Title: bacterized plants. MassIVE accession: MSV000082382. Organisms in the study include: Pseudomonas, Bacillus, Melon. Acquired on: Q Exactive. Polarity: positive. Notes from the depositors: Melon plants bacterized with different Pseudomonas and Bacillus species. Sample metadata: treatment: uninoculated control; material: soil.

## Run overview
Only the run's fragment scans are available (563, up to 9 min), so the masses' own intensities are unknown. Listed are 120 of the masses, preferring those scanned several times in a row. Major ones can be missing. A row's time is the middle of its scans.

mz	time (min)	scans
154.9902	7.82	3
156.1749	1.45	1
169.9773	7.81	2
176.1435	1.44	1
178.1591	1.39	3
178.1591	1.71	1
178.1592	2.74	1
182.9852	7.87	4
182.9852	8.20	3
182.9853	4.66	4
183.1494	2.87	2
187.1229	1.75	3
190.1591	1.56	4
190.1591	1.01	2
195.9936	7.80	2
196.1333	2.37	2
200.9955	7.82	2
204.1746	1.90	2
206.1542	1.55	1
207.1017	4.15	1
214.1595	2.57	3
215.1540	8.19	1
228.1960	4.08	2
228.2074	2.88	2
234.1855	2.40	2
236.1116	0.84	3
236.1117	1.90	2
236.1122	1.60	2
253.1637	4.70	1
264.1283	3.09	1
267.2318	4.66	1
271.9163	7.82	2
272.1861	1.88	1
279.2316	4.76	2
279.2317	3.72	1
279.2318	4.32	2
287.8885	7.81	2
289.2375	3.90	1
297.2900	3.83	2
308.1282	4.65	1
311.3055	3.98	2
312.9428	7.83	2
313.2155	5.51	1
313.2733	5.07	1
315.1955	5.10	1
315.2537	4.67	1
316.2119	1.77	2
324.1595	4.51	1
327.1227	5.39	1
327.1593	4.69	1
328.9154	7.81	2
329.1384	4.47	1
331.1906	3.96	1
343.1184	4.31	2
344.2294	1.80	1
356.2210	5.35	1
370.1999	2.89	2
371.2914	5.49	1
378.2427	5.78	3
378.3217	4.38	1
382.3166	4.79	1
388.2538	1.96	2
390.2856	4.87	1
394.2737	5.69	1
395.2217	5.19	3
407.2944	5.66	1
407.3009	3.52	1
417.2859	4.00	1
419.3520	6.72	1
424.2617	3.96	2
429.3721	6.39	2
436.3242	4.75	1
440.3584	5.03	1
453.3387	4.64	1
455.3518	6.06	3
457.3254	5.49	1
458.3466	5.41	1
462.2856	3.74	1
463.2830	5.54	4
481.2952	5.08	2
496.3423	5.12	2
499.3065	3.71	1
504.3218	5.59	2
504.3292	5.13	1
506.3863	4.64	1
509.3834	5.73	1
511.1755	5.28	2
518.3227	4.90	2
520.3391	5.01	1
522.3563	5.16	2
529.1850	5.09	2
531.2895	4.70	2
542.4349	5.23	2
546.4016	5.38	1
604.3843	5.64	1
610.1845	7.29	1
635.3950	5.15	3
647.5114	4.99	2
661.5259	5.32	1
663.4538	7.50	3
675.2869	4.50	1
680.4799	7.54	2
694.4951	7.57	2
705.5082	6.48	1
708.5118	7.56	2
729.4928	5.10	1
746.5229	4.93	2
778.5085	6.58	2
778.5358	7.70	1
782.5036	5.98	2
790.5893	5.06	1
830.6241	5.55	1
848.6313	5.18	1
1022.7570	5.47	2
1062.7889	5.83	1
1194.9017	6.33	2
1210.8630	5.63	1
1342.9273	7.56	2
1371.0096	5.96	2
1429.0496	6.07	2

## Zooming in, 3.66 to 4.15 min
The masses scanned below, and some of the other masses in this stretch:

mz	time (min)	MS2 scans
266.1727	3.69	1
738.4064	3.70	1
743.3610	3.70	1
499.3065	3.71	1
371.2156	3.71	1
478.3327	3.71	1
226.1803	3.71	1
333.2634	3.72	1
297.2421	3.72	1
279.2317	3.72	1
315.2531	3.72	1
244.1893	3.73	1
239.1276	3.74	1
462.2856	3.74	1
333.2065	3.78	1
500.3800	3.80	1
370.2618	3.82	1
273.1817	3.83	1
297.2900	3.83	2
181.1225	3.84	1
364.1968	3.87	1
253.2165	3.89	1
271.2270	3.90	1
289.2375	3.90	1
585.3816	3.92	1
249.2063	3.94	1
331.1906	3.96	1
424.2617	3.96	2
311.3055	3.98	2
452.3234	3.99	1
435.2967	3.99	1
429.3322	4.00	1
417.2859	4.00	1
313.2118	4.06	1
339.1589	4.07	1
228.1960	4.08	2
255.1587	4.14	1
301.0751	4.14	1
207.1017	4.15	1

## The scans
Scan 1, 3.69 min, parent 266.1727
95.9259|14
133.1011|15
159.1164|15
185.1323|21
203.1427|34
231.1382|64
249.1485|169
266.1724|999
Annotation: The ion is C13H25NNaO3+. Another ion of the same compound would help confirm this.

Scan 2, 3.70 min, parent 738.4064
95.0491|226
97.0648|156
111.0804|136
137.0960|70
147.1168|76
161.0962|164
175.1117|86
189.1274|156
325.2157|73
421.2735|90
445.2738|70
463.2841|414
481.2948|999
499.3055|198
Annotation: [M+NH4]+ of Cucurbitacin B 2-O-beta-D-glucoside (C38H56O13); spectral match. CC(=O)OC(C)(C)C=CC(=O)C(C)(O)C1C(O)CC2(C)C3CC=C4C(CC(OC5OC(CO)C(O)C(O)C5O)C(=O)C4(C)C)C3(C)C(=O)CC12C Regioisomers cannot be ruled out by MS2.
Assigned peaks: 481.2948: C30H41O5+ | 421.2735: C28H37O3+ | 325.2157: C22H29O2+ | 189.1274: C13H17O+ | 175.1117: C12H15O+ | 161.0962: C11H13O+ | 147.1168: C11H15+ | 137.0960: C9H13O+ | 111.0804: C7H11O+ | 97.0648: C6H9O+ | 95.0491: C6H7O+

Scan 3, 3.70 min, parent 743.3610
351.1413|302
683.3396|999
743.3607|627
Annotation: Appears at about the same time as scan 2, and together they fit one molecule, C38H56O13, as [M+NH4]+ there and [M+Na]+ here. That would make the ion C38H56NaO13+.
Assigned peaks: 743.3607: C38H56NaO13+ precursor | 683.3396: C36H52NaO11+ (C2H4O2 lost) | 351.1413: C16H24NaO7+

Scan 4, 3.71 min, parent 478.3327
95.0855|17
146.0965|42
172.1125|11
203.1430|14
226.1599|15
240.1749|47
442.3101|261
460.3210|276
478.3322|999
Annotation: Level 4: C31H44NO3+.
Assigned peaks: 478.3322: C31H44NO3+ precursor | 460.3210: C31H42NO2+ (H2O lost) | 442.3101: C31H40NO+ (2 H2O lost) | 240.1749: C17H22N+ | 226.1599: C16H20N+ | 203.1430: C14H19O+ | 172.1125: C12H14N+ | 146.0965: C10H12N+ | 95.0855: C7H11+

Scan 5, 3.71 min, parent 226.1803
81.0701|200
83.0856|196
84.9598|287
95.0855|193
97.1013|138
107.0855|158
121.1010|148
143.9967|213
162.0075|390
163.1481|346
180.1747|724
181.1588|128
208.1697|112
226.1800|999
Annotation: Ion formula probably C13H24NO2+.
Assigned peaks: 226.1800: C13H24NO2+ precursor | 208.1697: C13H22NO+ (H2O lost) | 181.1588: C12H21O+ (CH3NO lost) | 180.1747: C12H22N+ (CH2O2 lost) | 163.1481: C12H19+ (CH5NO2 lost) | 121.1010: C9H13+ (C4H11NO2 lost) | 107.0855: C8H11+ (C5H13NO2 lost) | 97.1013: C7H13+ (C6H11NO2 lost) | 95.0855: C7H11+ (C6H13NO2 lost) | 83.0856: C6H11+ (C7H13NO2 lost) | 81.0701: C6H9+ (C7H15NO2 lost)

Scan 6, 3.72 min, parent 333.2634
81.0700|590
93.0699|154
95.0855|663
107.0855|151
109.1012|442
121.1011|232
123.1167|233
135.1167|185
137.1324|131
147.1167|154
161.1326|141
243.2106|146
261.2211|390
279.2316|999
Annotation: Ion C18H37O5+, likely [M+H]+ of C18H36O5; structure open. Likely class: Fatty Acyls.
Assigned peaks: 279.2316: C18H31O2+ (3 H2O lost) | 261.2211: C18H29O+ | 243.2106: C18H27+ | 161.1326: C12H17+ | 147.1167: C11H15+ | 137.1324: C10H17+ | 135.1167: C10H15+ | 123.1167: C9H15+ | 121.1011: C9H13+ | 109.1012: C8H13+ | 107.0855: C8H11+ | 95.0855: C7H11+ | 93.0699: C7H9+ | 81.0700: C6H9+

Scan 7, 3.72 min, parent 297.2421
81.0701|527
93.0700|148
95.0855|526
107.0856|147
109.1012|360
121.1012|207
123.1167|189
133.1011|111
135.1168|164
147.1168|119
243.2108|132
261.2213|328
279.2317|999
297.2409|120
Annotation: Appears at about the same time as scan 6, and together they fit one molecule, C18H36O5, as [M+H]+ there and [M+H-2H2O]+ here. The ion is then C18H33O3+.
Assigned peaks: 297.2409: C18H33O3+ precursor | 279.2317: C18H31O2+ (H2O lost) | 261.2213: C18H29O+ (2 H2O lost) | 243.2108: C18H27+ (3 H2O lost) | 147.1168: C11H15+ | 135.1168: C10H15+ (C8H18O3 lost) | 133.1011: C10H13+ | 123.1167: C9H15+ (C9H18O3 lost) | 121.1012: C9H13+ (C9H20O3 lost) | 109.1012: C8H13+ (C10H20O3 lost) | 107.0856: C8H11+ (C10H22O3 lost) | 95.0855: C7H11+ | 93.0700: C7H9+ | 81.0701: C6H9+

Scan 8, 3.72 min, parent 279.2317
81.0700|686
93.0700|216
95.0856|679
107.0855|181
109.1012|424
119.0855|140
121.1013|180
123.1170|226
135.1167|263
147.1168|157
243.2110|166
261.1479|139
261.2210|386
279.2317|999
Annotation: The ion is C18H31O2+. Likely class: Fatty Acyls. May be an in-source fragment.
Assigned peaks: 279.2317: C18H31O2+ precursor | 261.2210: C18H29O+ (H2O lost) | 243.2110: C18H27+ (2 H2O lost) | 147.1168: C11H15+ (C7H16O2 lost) | 135.1167: C10H15+ (C8H16O2 lost) | 123.1170: C9H15+ (C9H16O2 lost) | 121.1013: C9H13+ (C9H18O2 lost) | 119.0855: C9H11+ (C9H20O2 lost) | 109.1012: C8H13+ (C10H18O2 lost) | 107.0855: C8H11+ (C10H20O2 lost) | 95.0856: C7H11+ (C11H20O2 lost) | 93.0700: C7H9+ (C11H22O2 lost) | 81.0700: C6H9+ (C12H22O2 lost)

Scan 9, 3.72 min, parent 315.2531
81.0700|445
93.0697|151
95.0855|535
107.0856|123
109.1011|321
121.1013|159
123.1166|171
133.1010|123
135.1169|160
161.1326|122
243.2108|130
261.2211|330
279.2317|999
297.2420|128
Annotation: Comes out with scan 6, and together they fit one molecule, C18H36O5, as [M+H]+ there and [M+H-H2O]+ here. So this ion is probably C18H35O4+.
Assigned peaks: 297.2420: C18H33O3+ (H2O lost) | 279.2317: C18H31O2+ (2 H2O lost) | 261.2211: C18H29O+ (3 H2O lost) | 243.2108: C18H27+ | 161.1326: C12H17+ | 135.1169: C10H15+ | 133.1010: C10H13+ | 123.1166: C9H15+ (C9H20O4 lost) | 121.1013: C9H13+ | 109.1011: C8H13+ | 107.0856: C8H11+ | 95.0855: C7H11+ | 93.0697: C7H9+ | 81.0700: C6H9+
Ranked candidates for C18H34O4 [M+H]+: 18-hydroxy-(9,10)-epoxy-octadecanoate, O=C(O)CCCCCCCC1OC1CCCCCCCCO 0.10 | none of these 0.90

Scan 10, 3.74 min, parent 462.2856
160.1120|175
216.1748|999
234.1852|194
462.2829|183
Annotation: Ranked ion formulas (unconfirmed): C26H40NO6+ 0.80. The first would be C26H39NO6 as [M+H]+. If C26H40NO6+: assigned product ions: 234.1852 C15H24NO+, 216.1748 C15H22N+, 160.1120 C11H14N+. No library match.

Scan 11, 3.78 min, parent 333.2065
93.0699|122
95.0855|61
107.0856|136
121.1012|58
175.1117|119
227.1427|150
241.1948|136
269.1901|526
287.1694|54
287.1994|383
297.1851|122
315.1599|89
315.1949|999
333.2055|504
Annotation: Ion C20H29O4+, likely [M+H]+ of C20H28O4; structure open.
Assigned peaks: 333.2055: C20H29O4+ precursor | 315.1949: C20H27O3+ (H2O lost) | 297.1851: C20H25O2+ (2 H2O lost) | 287.1994: C19H27O2+ (CH2O2 lost) | 269.1901: C19H25O+ (CH2O2 + H2O lost) | 241.1948: C18H25+ (C2H4O4 lost) | 227.1427: C16H19O+ (C4H10O3 lost) | 175.1117: C12H15O+ (C8H14O3 lost) | 121.1012: C9H13+ | 107.0856: C8H11+ | 95.0855: C7H11+ | 93.0699: C7H9+
Ranked candidates for C20H28O4 [M+H]+: Marrubiin, CC1CC2OC(=O)C3(C)CCCC(C)(C23)C1(O)CCc1ccoc1 0.15 | 9-Hydroxy-15-oxokaur-16-en-19-oic acid, C=C1C(=O)C23CCC4C(C)(C(=O)O)CCCC4(C)C2(O)CCC1C3 0.05 | C=C1C2CCC(=O)C(CCC3C4(C)CCCC3(C)C(=O)O4)(C2)C1O 0.03 | none of these 0.77

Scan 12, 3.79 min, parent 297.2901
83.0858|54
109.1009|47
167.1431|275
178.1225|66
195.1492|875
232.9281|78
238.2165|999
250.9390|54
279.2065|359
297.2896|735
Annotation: The ion is C18H37N2O+.
Assigned peaks: 297.2896: C18H37N2O+ precursor | 238.2165: C15H28NO+ (C3H9N lost) | 167.1431: C11H19O+ (C7H18N2 lost) | 109.1009: C8H13+ (C10H24N2O lost) | 83.0858: C6H11+

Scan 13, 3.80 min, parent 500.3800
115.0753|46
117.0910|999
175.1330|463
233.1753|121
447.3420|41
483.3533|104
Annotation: [M+NH4]+ of C24H50O9, probably PPG (8), CC(O)COC(C)COC(C)COC(C)COC(C)COC(C)COC(C)COC(C)CO.
Assigned peaks: 483.3533: C24H51O9+ (NH3 lost) | 233.1753: C12H25O4+ | 175.1330: C9H19O3+ | 117.0910: C6H13O2+ | 115.0753: C6H11O2+
Ranked candidates for C24H50O9 [M+NH4]+: PPG (8), CC(O)COC(C)COC(C)COC(C)COC(C)COC(C)COC(C)COC(C)CO 0.77 | OCCCOCCCOCCCOCCCOCCCOCCCOCCCOCCCO 0.05 | CC(O)COC(C)COC(C)COC(C)COCC(C)OCC(C)OCC(C)OCC(C)O 0.04 | none of these 0.14

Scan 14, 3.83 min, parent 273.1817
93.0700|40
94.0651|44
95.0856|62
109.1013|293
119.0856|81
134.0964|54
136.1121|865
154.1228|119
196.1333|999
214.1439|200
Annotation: Ion C13H25N2O4+, likely [M+NH4]+ of C13H21NO4; structure open.
Assigned peaks: 214.1439: C11H20NO3+ (C2H5NO lost) | 196.1333: C11H18NO2+ (C2H7NO2 lost) | 154.1228: C9H16NO+ (C4H9NO3 lost) | 136.1121: C9H14N+ (C4H11NO4 lost) | 134.0964: C9H12N+ | 119.0856: C9H11+ | 109.1013: C8H13+ (C5H12N2O4 lost) | 95.0856: C7H11+ (C6H14N2O4 lost) | 94.0651: C6H8N+ (C7H17NO4 lost) | 93.0700: C7H9+ (C6H16N2O4 lost)

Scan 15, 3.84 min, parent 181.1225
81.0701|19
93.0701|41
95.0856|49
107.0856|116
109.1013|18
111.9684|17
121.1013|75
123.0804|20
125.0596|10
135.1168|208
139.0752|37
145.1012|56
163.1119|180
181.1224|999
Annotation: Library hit: Dihydroactinidiolide; C11H16O2; [M+H]+; CC1(C)CCCC2(C)OC(=O)C=C12.
Assigned peaks: 181.1224: C11H17O2+ precursor | 163.1119: C11H15O+ (H2O lost) | 145.1012: C11H13+ (2 H2O lost) | 139.0752: C8H11O2+ (C3H6 lost) | 135.1168: C10H15+ (CH2O2 lost) | 125.0596: C7H9O2+ (C4H8 lost) | 123.0804: C8H11O+ (C3H6O lost) | 121.1013: C9H13+ (C2H4O2 lost) | 109.1013: C8H13+ (C3H4O2 lost) | 107.0856: C8H11+ (C3H6O2 lost) | 95.0856: C7H11+ (C4H6O2 lost) | 93.0701: C7H9+ (C4H8O2 lost) | 81.0701: C6H9+ (C5H8O2 lost)

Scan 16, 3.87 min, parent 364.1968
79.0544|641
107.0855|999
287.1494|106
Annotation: Ion C16H30NO8+, likely [M+NH4]+ of C16H26O8; structure open.
Assigned peaks: 287.1494: C14H23O6+ (C2H7NO2 lost) | 107.0855: C8H11+ | 79.0544: C6H7+
Ranked candidates for C16H26O8 [M+NH4]+: 3,6,8-triacetyloxyoctyl acetate, CC(=O)OCCC(CCC(CCOC(C)=O)OC(C)=O)OC(C)=O 0.20 | [6-acetyloxy-2,5-bis(acetyloxymethyl)hexyl] acetate, CC(=O)OCC(CCC(COC(C)=O)COC(C)=O)COC(C)=O 0.08 | 2,7,8-triacetyloxyoctyl acetate, CC(=O)OCC(CCCCC(COC(C)=O)OC(C)=O)OC(C)=O 0.04 | (3,5,6-triacetyloxy-2-methylheptyl) acetate, CC(=O)OCC(C)C(CC(OC(C)=O)C(C)OC(C)=O)OC(C)=O 0.04 | none of these 0.64

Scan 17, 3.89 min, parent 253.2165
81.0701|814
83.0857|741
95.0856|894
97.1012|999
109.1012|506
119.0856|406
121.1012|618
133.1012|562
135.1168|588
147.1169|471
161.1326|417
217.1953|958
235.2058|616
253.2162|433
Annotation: The ion is C16H29O2+. Likely class: Fatty Acyls.
Assigned peaks: 253.2162: C16H29O2+ precursor | 235.2058: C16H27O+ (H2O lost) | 217.1953: C16H25+ (2 H2O lost) | 135.1168: C10H15+ (C6H14O2 lost) | 133.1012: C10H13+ | 121.1012: C9H13+ (C7H16O2 lost) | 119.0856: C9H11+ | 109.1012: C8H13+ (C8H16O2 lost) | 97.1012: C7H13+ (C9H16O2 lost) | 95.0856: C7H11+ (C9H18O2 lost) | 83.0857: C6H11+ (C10H18O2 lost) | 81.0701: C6H9+ (C10H20O2 lost)

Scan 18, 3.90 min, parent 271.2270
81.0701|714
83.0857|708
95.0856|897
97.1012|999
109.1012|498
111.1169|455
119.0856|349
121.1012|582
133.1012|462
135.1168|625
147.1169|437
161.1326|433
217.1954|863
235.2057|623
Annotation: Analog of 12-Hydroxy lauric acid (O=C(O)CCCCCCCCCCCO); mass difference +54.0470, +C4H6. Formula C16H30O3, [M+H]+. The scaffold is a hypothesis.
Assigned peaks: 235.2057: C16H27O+ (2 H2O lost) | 217.1954: C16H25+ (3 H2O lost) | 147.1169: C11H15+ | 135.1168: C10H15+ | 133.1012: C10H13+ | 121.1012: C9H13+ | 111.1169: C8H15+ (C8H16O3 lost) | 109.1012: C8H13+ (C8H18O3 lost) | 97.1012: C7H13+ (C9H18O3 lost) | 95.0856: C7H11+ (C9H20O3 lost) | 83.0857: C6H11+ (C10H20O3 lost) | 81.0701: C6H9+ (C10H22O3 lost)

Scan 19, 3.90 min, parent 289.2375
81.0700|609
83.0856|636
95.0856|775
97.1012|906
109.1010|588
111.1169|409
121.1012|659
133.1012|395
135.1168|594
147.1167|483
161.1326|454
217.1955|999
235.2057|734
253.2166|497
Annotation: Ion C16H33O4+, likely [M+H]+ of C16H32O4; structure open.
Assigned peaks: 253.2166: C16H29O2+ (2 H2O lost) | 235.2057: C16H27O+ (3 H2O lost) | 217.1955: C16H25+ | 147.1167: C11H15+ | 135.1168: C10H15+ | 133.1012: C10H13+ | 121.1012: C9H13+ | 111.1169: C8H15+ (C8H18O4 lost) | 109.1010: C8H13+ | 97.1012: C7H13+ (C9H20O4 lost) | 95.0856: C7H11+ | 83.0856: C6H11+ | 81.0700: C6H9+
Ranked candidates for C16H32O4 [M+H]+: 10,16-dihydroxyhexadecanoic acid, O=C(O)CCCCCCCCC(O)CCCCCCO 0.13 | 9,16-dihydroxy-palmitic acid, O=C(O)CCCCCCCC(O)CCCCCCCO 0.05 | 11,16-dihydroxyhexadecanoic acid, O=C(O)CCCCCCCCCC(O)CCCCCO 0.03 | none of these 0.79

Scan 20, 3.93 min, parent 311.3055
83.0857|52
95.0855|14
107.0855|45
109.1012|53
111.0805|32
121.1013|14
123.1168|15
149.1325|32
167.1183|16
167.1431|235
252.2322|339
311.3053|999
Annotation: The ion is C19H39N2O+.
Assigned peaks: 311.3053: C19H39N2O+ precursor | 252.2322: C16H30NO+ (C3H9N lost) | 167.1431: C11H19O+ (C8H20N2 lost) | 149.1325: C11H17+ | 123.1168: C9H15+ (C10H24N2O lost) | 121.1013: C9H13+ | 111.0805: C7H11O+ | 109.1012: C8H13+ | 107.0855: C8H11+ | 95.0855: C7H11+ | 83.0857: C6H11+

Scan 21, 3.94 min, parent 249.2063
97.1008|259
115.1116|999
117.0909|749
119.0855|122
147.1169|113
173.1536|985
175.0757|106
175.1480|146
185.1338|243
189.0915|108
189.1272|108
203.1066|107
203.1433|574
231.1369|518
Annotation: Ion C13H29O4+, likely [M+H]+ of C13H28O4; structure open. Likely class: Organooxygen compounds.
Assigned peaks: 173.1536: C10H21O2+ (C3H8O2 lost) | 147.1169: C11H15+ | 119.0855: C9H11+ | 117.0909: C6H13O2+ (C7H16O2 lost) | 115.1116: C7H15O+ (C6H14O3 lost) | 97.1008: C7H13+

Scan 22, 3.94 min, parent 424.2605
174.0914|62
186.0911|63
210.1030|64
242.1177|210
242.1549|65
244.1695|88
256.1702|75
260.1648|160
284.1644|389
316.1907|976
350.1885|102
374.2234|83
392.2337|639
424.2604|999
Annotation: Ion C25H34N3O3+, likely [M+H]+ of C25H33N3O3; structure open.
Assigned peaks: 424.2604: C25H34N3O3+ precursor | 392.2337: C24H30N3O2+ (CH4O lost) | 374.2234: C24H28N3O+ | 350.1885: C23H26O3+• | 316.1907: C19H26NO3+ (C6H8N2 lost) | 284.1644: C18H22NO2+ (C7H12N2O lost) | 260.1648: C16H22NO2+ (C9H12N2O lost) | 256.1702: C17H22NO+ (C8H12N2O2 lost) | 244.1695: C16H22NO+ (C9H12N2O2 lost) | 242.1549: C16H20NO+ (C9H14N2O2 lost) | 242.1177: C15H16NO2+ (C10H18N2O lost) | 210.1030: C13H12N3+ | 186.0911: C12H12NO+ | 174.0914: C11H12NO+

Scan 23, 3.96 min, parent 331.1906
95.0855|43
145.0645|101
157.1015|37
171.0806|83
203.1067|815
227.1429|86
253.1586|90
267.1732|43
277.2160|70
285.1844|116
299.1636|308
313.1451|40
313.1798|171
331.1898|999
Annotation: The ion is C20H27O4+.
Assigned peaks: 331.1898: C20H27O4+ precursor | 313.1798: C20H25O3+ (H2O lost) | 299.1636: C19H23O3+ (CH4O lost) | 285.1844: C19H25O2+ (CH2O2 lost) | 267.1732: C19H23O+ (CH2O2 + H2O lost) | 253.1586: C18H21O+ (C2H6O3 lost) | 227.1429: C16H19O+ (C4H8O3 lost) | 203.1067: C13H15O2+ (C7H12O2 lost) | 171.0806: C12H11O+ (C8H16O3 lost) | 157.1015: C12H13+ (C8H14O4 lost) | 145.0645: C10H9O+ (C10H18O3 lost) | 95.0855: C7H11+

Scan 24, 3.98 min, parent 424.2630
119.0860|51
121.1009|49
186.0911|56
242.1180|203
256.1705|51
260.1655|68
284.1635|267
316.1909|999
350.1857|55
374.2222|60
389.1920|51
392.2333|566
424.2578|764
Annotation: Ion C25H34N3O3+, likely [M+H]+ of C25H33N3O3; structure open.
Assigned peaks: 424.2578: C25H34N3O3+ precursor | 392.2333: C24H30N3O2+ (CH4O lost) | 374.2222: C24H28N3O+ | 350.1857: C21H24N3O2+ (C4H10O lost) | 316.1909: C19H26NO3+ (C6H8N2 lost) | 284.1635: C18H22NO2+ (C7H12N2O lost) | 260.1655: C16H22NO2+ (C9H12N2O lost) | 256.1705: C17H22NO+ (C8H12N2O2 lost) | 242.1180: C15H16NO2+ (C10H18N2O lost) | 186.0911: C12H12NO+ | 121.1009: C9H13+ | 119.0860: C9H11+

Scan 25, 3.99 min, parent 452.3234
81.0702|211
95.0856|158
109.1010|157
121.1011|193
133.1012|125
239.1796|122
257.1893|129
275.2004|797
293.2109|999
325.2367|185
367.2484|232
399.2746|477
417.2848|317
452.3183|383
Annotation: Mass differences fit H2O + NH3 to 417.2848. Fragments with one fitting formula: 133.1012 C10H13+, 121.1011 C9H13+, 109.1010 C8H13+, 95.0856 C7H11+, 81.0702 C6H9+. No formula scored well. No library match. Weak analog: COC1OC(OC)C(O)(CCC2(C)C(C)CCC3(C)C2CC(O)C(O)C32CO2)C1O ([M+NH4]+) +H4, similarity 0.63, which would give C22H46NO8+.

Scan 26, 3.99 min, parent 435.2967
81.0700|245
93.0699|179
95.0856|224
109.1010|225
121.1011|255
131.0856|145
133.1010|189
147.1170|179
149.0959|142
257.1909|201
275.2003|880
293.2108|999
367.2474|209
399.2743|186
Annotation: Mass differences fit 2 H2O to 399.2743. Ranked ion formulas (unconfirmed): C23H39N4O4+ 0.62. The first would be C23H38N4O4 as [M+H]+. If C23H39N4O4+: peaks explained: 399.2743 C23H35N4O2+, 293.2108 C18H29O3+, 275.2003 C18H27O2+, 257.1909 C18H25O+, 149.0959 C10H13O+, 147.1170 C11H15+, 133.1010 C10H13+, 131.0856 C10H11+, 121.1011 C9H13+, 109.1010 C8H13+, 95.0856 C7H11+, 93.0699 C7H9+, 81.0700 C6H9+. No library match.

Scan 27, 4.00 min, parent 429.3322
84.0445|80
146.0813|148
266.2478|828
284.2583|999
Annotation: Ion C23H45N2O5+, likely [M+H]+ of C23H44N2O5; structure open.
Assigned peaks: 284.2583: C17H34NO2+ (C6H11NO3 lost) | 266.2478: C17H32NO+ (C6H13NO4 lost) | 146.0813: C6H12NO3+ | 84.0445: C4H6NO+
Ranked candidates for C23H44N2O5 [M+H]+: fluvirucin A1, CCC1CCCN=C(O)C(C)C(OC2OC(C)C(O)C(N)C2O)CCC(C)CCC1 0.12 | CCC1CCCNC(=O)C(C)CCCC(C)CCC1OC1OC(C)C(O)C(N)C1O 0.07 | CCC1CCCC(C)CCC(OC2OC(C)C(O)C(N)C2O)C(C)CCCN=C1O 0.07 | Fluvirucin B0, CCC1CCCCCCC(OC2OC(C)C(O)C(N)C2O)C(CC)CCCNC1=O 0.06 | none of these 0.68

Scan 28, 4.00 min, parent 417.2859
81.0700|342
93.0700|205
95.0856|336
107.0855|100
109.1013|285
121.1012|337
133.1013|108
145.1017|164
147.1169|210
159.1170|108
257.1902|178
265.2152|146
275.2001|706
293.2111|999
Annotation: Fragments with one fitting formula: 159.1170 C12H15+, 147.1169 C11H15+, 145.1017 C11H13+, 133.1013 C10H13+, 121.1012 C9H13+, 109.1013 C8H13+, 107.0855 C8H11+, 95.0856 C7H11+, 93.0700 C7H9+, 81.0700 C6H9+. Ranked ion formulas (unconfirmed): C23H37N4O3+ 0.36. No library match.

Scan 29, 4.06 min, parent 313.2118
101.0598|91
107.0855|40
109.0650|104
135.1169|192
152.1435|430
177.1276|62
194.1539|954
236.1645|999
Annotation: Ranked ion formulas (unconfirmed): C16H29N2O4+ 0.54. The first would be C16H28N2O4 as [M+H]+. If C16H29N2O4+: assigned ions: 236.1645 C14H22NO2+, 194.1539 C12H20NO+, 177.1276 C12H17O+, 152.1435 C10H18N+, 135.1169 C10H15+, 109.0650 C7H9O+, 107.0855 C8H11+, 101.0598 C5H9O2+. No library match.

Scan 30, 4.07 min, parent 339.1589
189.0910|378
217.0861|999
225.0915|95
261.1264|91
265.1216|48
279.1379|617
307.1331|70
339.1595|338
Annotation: The ion is C21H23O4+.
Assigned peaks: 339.1595: C21H23O4+ precursor | 307.1331: C20H19O3+ (CH4O lost) | 279.1379: C19H19O2+ (C2H4O2 lost) | 265.1216: C18H17O2+ (C3H6O2 lost) | 261.1264: C19H17O+ (C2H6O3 lost) | 225.0915: C15H13O2+ (C6H10O2 lost) | 217.0861: C13H13O3+ (C8H10O lost) | 189.0910: C12H13O2+ (C9H10O2 lost)

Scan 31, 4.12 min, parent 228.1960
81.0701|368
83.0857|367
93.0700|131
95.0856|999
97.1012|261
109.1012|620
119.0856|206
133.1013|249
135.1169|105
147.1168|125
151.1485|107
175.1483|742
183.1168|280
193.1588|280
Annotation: The ion is C13H26NO2+. Likely class: Fatty Acyls.
Assigned peaks: 193.1588: C13H21O+ (H2O + NH3 lost) | 175.1483: C13H19+ (2 H2O + NH3 lost) | 151.1485: C11H19+ (C2H7NO2 lost) | 147.1168: C11H15+ | 135.1169: C10H15+ | 133.1013: C10H13+ | 119.0856: C9H11+ | 109.1012: C8H13+ (C5H13NO2 lost) | 97.1012: C7H13+ (C6H13NO2 lost) | 95.0856: C7H11+ (C6H15NO2 lost) | 93.0700: C7H9+ | 83.0857: C6H11+ (C7H15NO2 lost) | 81.0701: C6H9+ (C7H17NO2 lost)

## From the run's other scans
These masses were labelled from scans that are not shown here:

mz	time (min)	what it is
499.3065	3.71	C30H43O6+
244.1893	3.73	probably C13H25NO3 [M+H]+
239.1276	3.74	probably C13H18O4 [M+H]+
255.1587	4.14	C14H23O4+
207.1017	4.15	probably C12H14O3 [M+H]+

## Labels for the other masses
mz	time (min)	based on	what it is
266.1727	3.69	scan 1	probably C13H25NNaO3+
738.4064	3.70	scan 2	putatively Cucurbitacin B 2-O-beta-D-glucoside or an isomer, C38H56O13 [M+NH4]+
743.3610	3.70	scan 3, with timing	probably [M+Na]+ of the molecule that gives 738.4064 (putatively Cucurbitacin B 2-O-beta-D-glucoside or an isomer)
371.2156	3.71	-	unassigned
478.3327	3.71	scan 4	C31H44NO3+
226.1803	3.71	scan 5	tentatively C13H24NO2+
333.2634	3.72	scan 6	probably C18H36O5 [M+H]+
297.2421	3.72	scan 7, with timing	probably [M+H-2H2O]+ of the molecule that gives 333.2634 (C18H36O5)
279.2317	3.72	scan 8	C18H31O2+
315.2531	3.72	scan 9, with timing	probably [M+H-H2O]+ of the molecule that gives 333.2634 (C18H36O5)
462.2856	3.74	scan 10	unassigned
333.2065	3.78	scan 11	probably C20H28O4 [M+H]+
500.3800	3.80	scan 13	likely PPG (8), C24H50O9 [M+NH4]+, usually a lab contaminant
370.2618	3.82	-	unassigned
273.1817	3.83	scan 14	probably C13H21NO4 [M+NH4]+
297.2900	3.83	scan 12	C18H37N2O+
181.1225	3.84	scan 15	putatively Dihydroactinidiolide, C11H16O2 [M+H]+
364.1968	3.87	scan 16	probably C16H26O8 [M+NH4]+
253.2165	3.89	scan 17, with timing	probably [M+H-2H2O]+ of the molecule that gives 289.2375 (C16H32O4)
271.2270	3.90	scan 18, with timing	probably [M+H-H2O]+ of the molecule that gives 289.2375 (C16H32O4)
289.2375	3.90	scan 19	probably C16H32O4 [M+H]+
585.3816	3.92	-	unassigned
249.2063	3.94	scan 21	probably C13H28O4 [M+H]+
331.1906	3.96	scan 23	C20H27O4+
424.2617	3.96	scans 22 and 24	probably C25H33N3O3 [M+H]+
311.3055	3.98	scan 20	C19H39N2O+
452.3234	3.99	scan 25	unassigned
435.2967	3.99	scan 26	unassigned
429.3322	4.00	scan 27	probably C23H44N2O5 [M+H]+
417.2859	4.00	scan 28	unassigned
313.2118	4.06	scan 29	unassigned
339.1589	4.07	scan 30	C21H23O4+
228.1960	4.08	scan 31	C13H26NO2+
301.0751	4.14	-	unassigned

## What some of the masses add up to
- At 3.70 min, 2 masses probably come from one molecule, putatively Cucurbitacin B 2-O-beta-D-glucoside or an isomer (C38H56O13): 738.4064 [M+NH4]+ and 743.3610 [M+Na]+.
- At 3.72 min, 3 masses probably come from one molecule, C18H36O5: 333.2634 [M+H]+, 315.2531 [M+H-H2O]+ and 297.2421 [M+H-2H2O]+.
- At 3.90 min, 3 masses probably come from one molecule, C16H32O4: 289.2375 [M+H]+, 271.2270 [M+H-H2O]+ and 253.2165 [M+H-2H2O]+.